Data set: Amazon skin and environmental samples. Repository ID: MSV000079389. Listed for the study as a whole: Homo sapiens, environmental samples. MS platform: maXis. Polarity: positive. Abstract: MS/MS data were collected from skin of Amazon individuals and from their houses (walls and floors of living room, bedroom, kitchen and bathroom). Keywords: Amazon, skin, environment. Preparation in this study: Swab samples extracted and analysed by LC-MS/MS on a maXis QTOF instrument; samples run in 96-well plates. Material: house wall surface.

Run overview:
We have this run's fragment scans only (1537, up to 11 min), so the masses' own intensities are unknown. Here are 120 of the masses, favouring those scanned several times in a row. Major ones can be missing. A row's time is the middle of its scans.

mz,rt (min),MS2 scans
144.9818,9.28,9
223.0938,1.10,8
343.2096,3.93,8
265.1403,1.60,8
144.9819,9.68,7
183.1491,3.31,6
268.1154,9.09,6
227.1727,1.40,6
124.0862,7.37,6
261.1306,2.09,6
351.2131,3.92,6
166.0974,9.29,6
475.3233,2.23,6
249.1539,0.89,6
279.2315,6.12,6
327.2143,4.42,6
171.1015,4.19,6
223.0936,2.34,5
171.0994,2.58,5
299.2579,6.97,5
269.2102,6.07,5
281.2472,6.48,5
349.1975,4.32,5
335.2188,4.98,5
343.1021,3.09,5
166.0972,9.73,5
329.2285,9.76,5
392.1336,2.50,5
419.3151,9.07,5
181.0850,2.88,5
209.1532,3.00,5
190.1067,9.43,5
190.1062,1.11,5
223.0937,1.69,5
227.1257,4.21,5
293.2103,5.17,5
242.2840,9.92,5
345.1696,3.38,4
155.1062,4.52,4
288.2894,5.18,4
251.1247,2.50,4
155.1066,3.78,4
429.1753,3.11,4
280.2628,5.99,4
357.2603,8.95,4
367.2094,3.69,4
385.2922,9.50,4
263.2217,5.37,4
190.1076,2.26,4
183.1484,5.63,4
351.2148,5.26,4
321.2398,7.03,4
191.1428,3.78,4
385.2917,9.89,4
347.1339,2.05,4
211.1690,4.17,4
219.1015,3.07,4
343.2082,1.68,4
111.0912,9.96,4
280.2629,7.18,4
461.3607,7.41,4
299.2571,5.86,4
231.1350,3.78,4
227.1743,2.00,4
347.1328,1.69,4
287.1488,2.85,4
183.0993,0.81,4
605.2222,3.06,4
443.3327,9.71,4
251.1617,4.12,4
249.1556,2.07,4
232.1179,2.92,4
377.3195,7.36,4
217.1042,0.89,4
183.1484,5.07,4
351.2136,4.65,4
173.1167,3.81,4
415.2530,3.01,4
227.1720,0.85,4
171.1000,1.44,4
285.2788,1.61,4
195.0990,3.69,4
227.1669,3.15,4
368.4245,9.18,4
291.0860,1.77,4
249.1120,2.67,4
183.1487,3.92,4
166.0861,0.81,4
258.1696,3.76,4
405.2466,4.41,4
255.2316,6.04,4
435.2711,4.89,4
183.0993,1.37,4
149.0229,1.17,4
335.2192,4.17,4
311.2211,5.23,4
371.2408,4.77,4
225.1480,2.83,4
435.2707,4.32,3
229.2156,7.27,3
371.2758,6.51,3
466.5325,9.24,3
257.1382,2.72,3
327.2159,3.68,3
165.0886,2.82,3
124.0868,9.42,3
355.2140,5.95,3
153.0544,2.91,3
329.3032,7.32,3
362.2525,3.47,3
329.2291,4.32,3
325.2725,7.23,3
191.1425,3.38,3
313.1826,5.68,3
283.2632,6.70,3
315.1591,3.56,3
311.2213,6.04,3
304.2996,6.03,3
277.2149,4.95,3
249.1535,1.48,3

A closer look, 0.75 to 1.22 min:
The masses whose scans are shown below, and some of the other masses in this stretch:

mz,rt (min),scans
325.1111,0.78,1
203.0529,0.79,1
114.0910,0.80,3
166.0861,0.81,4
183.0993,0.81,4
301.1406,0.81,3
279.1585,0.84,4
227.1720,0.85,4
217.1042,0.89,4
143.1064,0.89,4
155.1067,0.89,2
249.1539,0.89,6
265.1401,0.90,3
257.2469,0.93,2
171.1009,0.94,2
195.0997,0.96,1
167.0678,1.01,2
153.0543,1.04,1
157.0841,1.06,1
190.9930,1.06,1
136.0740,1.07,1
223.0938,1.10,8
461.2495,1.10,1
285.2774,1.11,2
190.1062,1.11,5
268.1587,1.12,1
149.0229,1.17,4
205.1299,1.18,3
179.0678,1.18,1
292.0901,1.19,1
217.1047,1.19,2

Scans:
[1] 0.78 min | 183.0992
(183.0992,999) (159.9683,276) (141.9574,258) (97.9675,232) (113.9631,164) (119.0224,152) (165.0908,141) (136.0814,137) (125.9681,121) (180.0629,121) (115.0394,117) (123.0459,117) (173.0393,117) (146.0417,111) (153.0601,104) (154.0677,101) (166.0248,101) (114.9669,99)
Ion formula probably C6H11N6O+. A better scan would help confirm this. Some main peaks are unassigned, so the spectrum may be mixed.

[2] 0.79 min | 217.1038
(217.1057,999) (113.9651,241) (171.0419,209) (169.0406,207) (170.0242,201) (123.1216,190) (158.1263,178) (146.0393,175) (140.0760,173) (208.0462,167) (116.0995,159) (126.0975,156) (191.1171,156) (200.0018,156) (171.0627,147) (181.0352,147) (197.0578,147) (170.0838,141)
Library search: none. No confident formula. Neutral losses: C2H6O to 171.0627.

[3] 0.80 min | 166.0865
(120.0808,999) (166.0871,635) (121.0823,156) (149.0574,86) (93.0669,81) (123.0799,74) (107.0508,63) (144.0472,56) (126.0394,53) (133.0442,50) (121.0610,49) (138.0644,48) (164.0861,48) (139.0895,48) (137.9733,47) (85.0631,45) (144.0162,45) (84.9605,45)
Likely formula C9H11NO2 ([M+H]+, ion C9H12NO2+). Estimated probability 0.90.
Peak formulas, by exact mass:
  166.0871: C9H12NO2+ (precursor)
  123.0799: C8H11O+ (HNCO lost)
  120.0808: C8H10N+ (CH2O2 lost)
Structure candidates, most likely first:
  Cinnamic acid, O=C(O)C=Cc1ccccc1 as [M+NH4]+ (0.09)
  Phenylalanine, NC(Cc1ccccc1)C(=O)O as [M+H]+ (0.06)
  none of these (0.85)

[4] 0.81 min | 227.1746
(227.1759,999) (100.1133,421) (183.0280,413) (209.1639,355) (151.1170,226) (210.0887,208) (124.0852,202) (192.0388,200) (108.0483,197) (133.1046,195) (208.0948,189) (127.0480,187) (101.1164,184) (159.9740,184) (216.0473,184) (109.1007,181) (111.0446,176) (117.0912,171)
Ion formula probably C12H23N2O2+. The call may need more than this one scan. Some main peaks are unassigned, so the spectrum may be mixed.

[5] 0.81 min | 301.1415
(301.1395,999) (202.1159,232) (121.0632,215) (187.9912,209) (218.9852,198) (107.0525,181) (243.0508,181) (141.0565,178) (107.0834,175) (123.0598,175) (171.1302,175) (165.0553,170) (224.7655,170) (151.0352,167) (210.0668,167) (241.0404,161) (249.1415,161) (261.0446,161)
Ion formula probably C16H22NaO4+. A better scan would help confirm this. Some main peaks are unassigned, so the spectrum may be mixed.

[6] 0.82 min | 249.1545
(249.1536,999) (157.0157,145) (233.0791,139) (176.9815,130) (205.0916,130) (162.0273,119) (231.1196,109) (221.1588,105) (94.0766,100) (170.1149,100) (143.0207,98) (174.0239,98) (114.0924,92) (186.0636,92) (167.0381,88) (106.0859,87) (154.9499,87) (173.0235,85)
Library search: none. No confident formula. Neutral losses: CO to 221.1588. Fragments with one fitting formula: 106.0859 C4H12NO2+.

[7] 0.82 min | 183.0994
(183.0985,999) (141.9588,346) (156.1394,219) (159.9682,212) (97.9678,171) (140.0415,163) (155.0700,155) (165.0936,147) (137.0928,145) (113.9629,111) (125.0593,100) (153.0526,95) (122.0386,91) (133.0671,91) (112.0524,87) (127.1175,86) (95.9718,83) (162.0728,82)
Ion formula probably C6H11N6O+. A better scan would help confirm this. Some main peaks are unassigned, so the spectrum may be mixed.

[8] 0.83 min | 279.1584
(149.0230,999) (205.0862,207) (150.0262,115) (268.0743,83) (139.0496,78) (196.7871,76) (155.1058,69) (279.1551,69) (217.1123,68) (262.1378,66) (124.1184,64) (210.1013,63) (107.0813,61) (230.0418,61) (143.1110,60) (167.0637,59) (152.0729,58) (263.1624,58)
[M+H]+ of C16H22O4; a weak lead is Dibutyl phthalate, CCCCOC(=O)c1ccccc1C(=O)OCCCC or something close to it. Estimated probability 0.52. Likely class: Benzene and substituted derivatives.
Peak formulas, by exact mass:
  205.0862: C12H13O3+ (C4H10O lost)
  155.1058: C9H15O2+
  149.0230: C8H5O3+
Structure candidates for C16H22O4 [M+H]+, most likely first:
  Dibutyl phthalate, CCCCOC(=O)c1ccccc1C(=O)OCCCC (0.24)
  Diisobutyl phthalate, CC(C)COC(=O)c1ccccc1C(=O)OCC(C)C (0.04)
  none of these (0.72)

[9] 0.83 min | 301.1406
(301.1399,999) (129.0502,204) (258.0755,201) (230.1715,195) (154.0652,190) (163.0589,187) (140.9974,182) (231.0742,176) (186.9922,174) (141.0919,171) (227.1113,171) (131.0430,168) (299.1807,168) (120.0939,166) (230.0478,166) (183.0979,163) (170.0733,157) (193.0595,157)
Ion formula probably C16H22NaO4+. A better scan would help confirm this. Some main peaks are unassigned, so the spectrum may be mixed.

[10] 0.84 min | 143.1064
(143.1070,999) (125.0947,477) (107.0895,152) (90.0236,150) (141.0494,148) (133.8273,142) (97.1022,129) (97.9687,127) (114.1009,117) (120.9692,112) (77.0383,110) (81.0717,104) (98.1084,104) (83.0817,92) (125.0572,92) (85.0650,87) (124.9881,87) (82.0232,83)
Composition C8H15O2+; not identified further.

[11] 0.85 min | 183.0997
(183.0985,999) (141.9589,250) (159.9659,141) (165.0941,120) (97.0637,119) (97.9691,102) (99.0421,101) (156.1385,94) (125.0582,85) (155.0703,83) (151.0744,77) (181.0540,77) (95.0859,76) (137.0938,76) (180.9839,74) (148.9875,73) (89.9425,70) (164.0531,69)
Ion formula probably C8H16NaO3+.

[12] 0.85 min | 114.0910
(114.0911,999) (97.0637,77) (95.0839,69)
Composition C6H12NO+; not identified further. A better scan would help confirm this.

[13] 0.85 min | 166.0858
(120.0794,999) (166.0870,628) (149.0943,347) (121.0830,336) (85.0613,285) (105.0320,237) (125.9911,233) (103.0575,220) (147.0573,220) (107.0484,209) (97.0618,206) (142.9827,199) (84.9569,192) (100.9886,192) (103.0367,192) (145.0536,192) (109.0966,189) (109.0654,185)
Composition C9H12NO2+; not identified further. Some main peaks are unassigned, so the spectrum may be mixed.

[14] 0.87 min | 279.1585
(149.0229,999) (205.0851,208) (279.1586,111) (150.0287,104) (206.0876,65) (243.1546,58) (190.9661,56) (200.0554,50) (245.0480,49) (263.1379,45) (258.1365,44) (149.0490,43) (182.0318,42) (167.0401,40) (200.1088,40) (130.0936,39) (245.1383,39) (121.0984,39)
[M+H]+ of C16H22O4; a weak lead is Dibutyl phthalate, CCCCOC(=O)c1ccccc1C(=O)OCCCC or something close to it. Estimated probability 0.52. Likely class: Benzene and substituted derivatives.
Peak formulas, by exact mass:
  279.1586: C16H23O4+ (precursor)
  205.0851: C12H13O3+ (C4H10O lost)
  149.0229: C8H5O3+
Structure candidates for C16H22O4 [M+H]+, most likely first:
  Dibutyl phthalate, CCCCOC(=O)c1ccccc1C(=O)OCCCC (0.32)
  Butyl isobutyl phthalate, CCCCOC(=O)c1ccccc1C(=O)OCC(C)C (0.11)
  Diisobutyl phthalate, CC(C)COC(=O)c1ccccc1C(=O)OCC(C)C (0.03)
  none of these (0.54)

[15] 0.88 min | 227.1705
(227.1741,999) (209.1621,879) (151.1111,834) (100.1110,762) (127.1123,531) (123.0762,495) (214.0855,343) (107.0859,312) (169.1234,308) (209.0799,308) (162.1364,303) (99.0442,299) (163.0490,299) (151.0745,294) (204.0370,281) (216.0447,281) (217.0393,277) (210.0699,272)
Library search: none. No confident formula.

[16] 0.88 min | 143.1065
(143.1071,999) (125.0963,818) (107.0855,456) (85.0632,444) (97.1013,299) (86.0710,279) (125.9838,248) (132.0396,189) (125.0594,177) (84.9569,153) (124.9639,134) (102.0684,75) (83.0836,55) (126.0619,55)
Composition C8H15O2+; not identified further. A better scan would help confirm this.

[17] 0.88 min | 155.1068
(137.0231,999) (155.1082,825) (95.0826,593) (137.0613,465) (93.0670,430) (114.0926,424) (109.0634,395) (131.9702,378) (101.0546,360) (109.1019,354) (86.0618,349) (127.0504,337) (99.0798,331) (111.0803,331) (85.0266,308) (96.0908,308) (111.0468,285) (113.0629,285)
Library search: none. No confident formula. Neutral losses: CH2O2 to 109.1019. Fragments with one fitting formula: 109.1019 C8H13+.

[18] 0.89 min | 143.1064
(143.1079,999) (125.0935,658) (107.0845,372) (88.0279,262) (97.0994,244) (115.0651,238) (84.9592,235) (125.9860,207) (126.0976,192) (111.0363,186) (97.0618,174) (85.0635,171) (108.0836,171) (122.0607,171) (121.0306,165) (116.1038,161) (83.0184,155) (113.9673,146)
Composition C8H15O2+; not identified further.

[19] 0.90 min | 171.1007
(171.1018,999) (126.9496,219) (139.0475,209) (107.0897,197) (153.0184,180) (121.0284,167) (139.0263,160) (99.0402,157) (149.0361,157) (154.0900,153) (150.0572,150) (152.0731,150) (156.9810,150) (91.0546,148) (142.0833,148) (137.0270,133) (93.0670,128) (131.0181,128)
Ion formula probably C9H15O3+. A better scan would help confirm this. Some main peaks are unassigned, so the spectrum may be mixed.

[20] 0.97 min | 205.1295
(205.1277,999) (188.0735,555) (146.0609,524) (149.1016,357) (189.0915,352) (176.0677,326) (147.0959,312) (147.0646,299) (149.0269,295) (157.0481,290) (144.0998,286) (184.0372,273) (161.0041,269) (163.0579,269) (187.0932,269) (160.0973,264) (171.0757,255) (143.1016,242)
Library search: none. No confident formula. Fragments with one fitting formula: 160.0973 C7H14NO3+.

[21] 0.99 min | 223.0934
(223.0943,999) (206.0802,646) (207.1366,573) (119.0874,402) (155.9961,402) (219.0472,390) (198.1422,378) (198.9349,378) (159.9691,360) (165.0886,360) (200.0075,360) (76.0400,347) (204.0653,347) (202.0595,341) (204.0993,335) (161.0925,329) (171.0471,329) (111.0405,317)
Ion formula probably C10H16NaO4+. A better scan would help confirm this. Some main peaks are unassigned, so the spectrum may be mixed.

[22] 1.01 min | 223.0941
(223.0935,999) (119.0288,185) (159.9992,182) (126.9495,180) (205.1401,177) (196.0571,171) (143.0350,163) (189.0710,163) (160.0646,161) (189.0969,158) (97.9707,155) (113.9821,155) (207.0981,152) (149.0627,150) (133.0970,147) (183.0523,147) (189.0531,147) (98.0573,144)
Ion formula probably C10H16NaO4+. A better scan would help confirm this. Some main peaks are unassigned, so the spectrum may be mixed.

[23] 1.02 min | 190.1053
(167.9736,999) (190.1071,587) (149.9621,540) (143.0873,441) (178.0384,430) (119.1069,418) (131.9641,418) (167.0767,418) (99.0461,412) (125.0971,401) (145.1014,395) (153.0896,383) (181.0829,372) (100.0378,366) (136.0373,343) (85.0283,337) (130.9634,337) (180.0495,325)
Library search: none. No confident formula. Fragments with one fitting formula: 119.1069 C6H15O2+.

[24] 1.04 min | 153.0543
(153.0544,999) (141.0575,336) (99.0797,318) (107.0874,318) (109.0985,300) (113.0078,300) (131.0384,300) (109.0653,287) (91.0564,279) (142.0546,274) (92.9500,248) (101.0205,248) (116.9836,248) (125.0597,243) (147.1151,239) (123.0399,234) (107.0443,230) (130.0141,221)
Ion formula probably C8H9O3+. Some main peaks are unassigned, so the spectrum may be mixed.

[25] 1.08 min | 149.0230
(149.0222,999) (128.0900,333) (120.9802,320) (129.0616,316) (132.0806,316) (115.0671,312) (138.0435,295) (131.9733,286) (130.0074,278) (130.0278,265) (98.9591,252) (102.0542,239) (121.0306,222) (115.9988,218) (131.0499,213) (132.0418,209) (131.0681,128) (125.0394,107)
Ion formula probably C8H5O3+. A better scan would help confirm this. Some main peaks are unassigned, so the spectrum may be mixed.

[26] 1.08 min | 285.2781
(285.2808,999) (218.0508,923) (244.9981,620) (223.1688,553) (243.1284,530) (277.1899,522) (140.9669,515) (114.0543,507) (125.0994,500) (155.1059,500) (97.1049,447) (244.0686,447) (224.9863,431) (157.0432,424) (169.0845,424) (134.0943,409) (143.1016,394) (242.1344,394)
Ion formula probably C18H37O2+. A better scan would help confirm this. Some main peaks are unassigned, so the spectrum may be mixed.

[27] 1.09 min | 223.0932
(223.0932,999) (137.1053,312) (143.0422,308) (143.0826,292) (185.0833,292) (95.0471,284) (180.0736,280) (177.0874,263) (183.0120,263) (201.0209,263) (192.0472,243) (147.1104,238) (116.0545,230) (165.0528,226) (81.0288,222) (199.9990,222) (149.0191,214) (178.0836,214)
Ion formula probably C10H16NaO4+. A better scan would help confirm this. Some main peaks are unassigned, so the spectrum may be mixed.

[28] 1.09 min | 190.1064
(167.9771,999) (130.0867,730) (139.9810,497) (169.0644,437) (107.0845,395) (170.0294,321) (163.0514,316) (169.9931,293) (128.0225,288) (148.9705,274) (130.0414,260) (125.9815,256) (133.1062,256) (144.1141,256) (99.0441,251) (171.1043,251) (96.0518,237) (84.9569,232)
Composition C8H16NO4+; not identified further. A better scan would help confirm this. Some main peaks are unassigned, so the spectrum may be mixed.

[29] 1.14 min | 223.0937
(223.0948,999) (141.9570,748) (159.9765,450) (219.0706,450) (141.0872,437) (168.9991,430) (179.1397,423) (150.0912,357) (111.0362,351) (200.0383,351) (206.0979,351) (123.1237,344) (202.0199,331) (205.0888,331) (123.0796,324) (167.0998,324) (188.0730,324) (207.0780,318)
Ion formula probably C10H16NaO4+. A better scan would help confirm this. Some main peaks are unassigned, so the spectrum may be mixed.

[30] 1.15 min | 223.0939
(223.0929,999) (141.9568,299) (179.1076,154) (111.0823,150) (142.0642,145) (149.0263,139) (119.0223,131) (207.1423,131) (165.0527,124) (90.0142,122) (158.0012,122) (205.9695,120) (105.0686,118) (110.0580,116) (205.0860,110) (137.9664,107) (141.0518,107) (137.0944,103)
Ion formula probably C10H16NaO4+. A better scan would help confirm this.

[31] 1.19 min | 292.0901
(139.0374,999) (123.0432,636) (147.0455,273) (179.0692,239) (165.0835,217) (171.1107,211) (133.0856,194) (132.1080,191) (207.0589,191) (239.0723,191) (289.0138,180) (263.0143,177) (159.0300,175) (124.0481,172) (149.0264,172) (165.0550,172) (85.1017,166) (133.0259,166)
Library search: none. No confident formula. Fragments with one fitting formula: 85.1017 C6H13+.

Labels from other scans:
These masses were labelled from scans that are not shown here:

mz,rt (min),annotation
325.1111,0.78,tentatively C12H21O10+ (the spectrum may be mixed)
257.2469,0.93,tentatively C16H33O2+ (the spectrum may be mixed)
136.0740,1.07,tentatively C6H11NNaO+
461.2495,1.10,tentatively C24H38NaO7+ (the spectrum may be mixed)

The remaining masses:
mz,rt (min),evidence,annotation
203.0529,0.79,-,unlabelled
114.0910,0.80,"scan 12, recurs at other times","probably C6H12NO+ (perhaps background, or a peak's tail)"
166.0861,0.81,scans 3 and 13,probably C9H11NO2 [M+H]+
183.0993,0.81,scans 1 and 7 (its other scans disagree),tentatively C6H11N6O+ (the spectrum may be mixed)
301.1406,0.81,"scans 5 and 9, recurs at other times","tentatively C16H22NaO4+ (the spectrum may be mixed) (perhaps background, or a peak's tail)"
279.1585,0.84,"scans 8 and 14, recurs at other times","tentatively Dibutyl phthalate or an isomer, C16H22O4 [M+H]+, usually a lab contaminant (perhaps background, or a peak's tail)"
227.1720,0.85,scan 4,tentatively C12H23N2O2+ (the spectrum may be mixed)
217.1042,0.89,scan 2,unlabelled
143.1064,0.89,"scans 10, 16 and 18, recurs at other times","probably C8H15O2+ (perhaps background, or a peak's tail)"
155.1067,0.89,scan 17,unlabelled
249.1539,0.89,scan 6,unlabelled
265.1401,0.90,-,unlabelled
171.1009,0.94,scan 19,tentatively C9H15O3+ (the spectrum may be mixed)
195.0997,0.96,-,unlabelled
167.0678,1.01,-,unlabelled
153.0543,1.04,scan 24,tentatively C8H9O3+ (the spectrum may be mixed)
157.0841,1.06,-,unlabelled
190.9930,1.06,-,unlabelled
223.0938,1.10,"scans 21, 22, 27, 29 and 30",tentatively C10H16NaO4+ (the spectrum may be mixed)
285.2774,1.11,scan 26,tentatively C18H37O2+ (the spectrum may be mixed)
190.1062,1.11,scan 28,probably C8H16NO4+ (the spectrum may be mixed)
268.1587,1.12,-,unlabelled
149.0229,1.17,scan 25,tentatively C8H5O3+ (the spectrum may be mixed)
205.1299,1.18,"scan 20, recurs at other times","unlabelled (perhaps background, or a peak's tail)"
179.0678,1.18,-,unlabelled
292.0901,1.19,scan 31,unlabelled
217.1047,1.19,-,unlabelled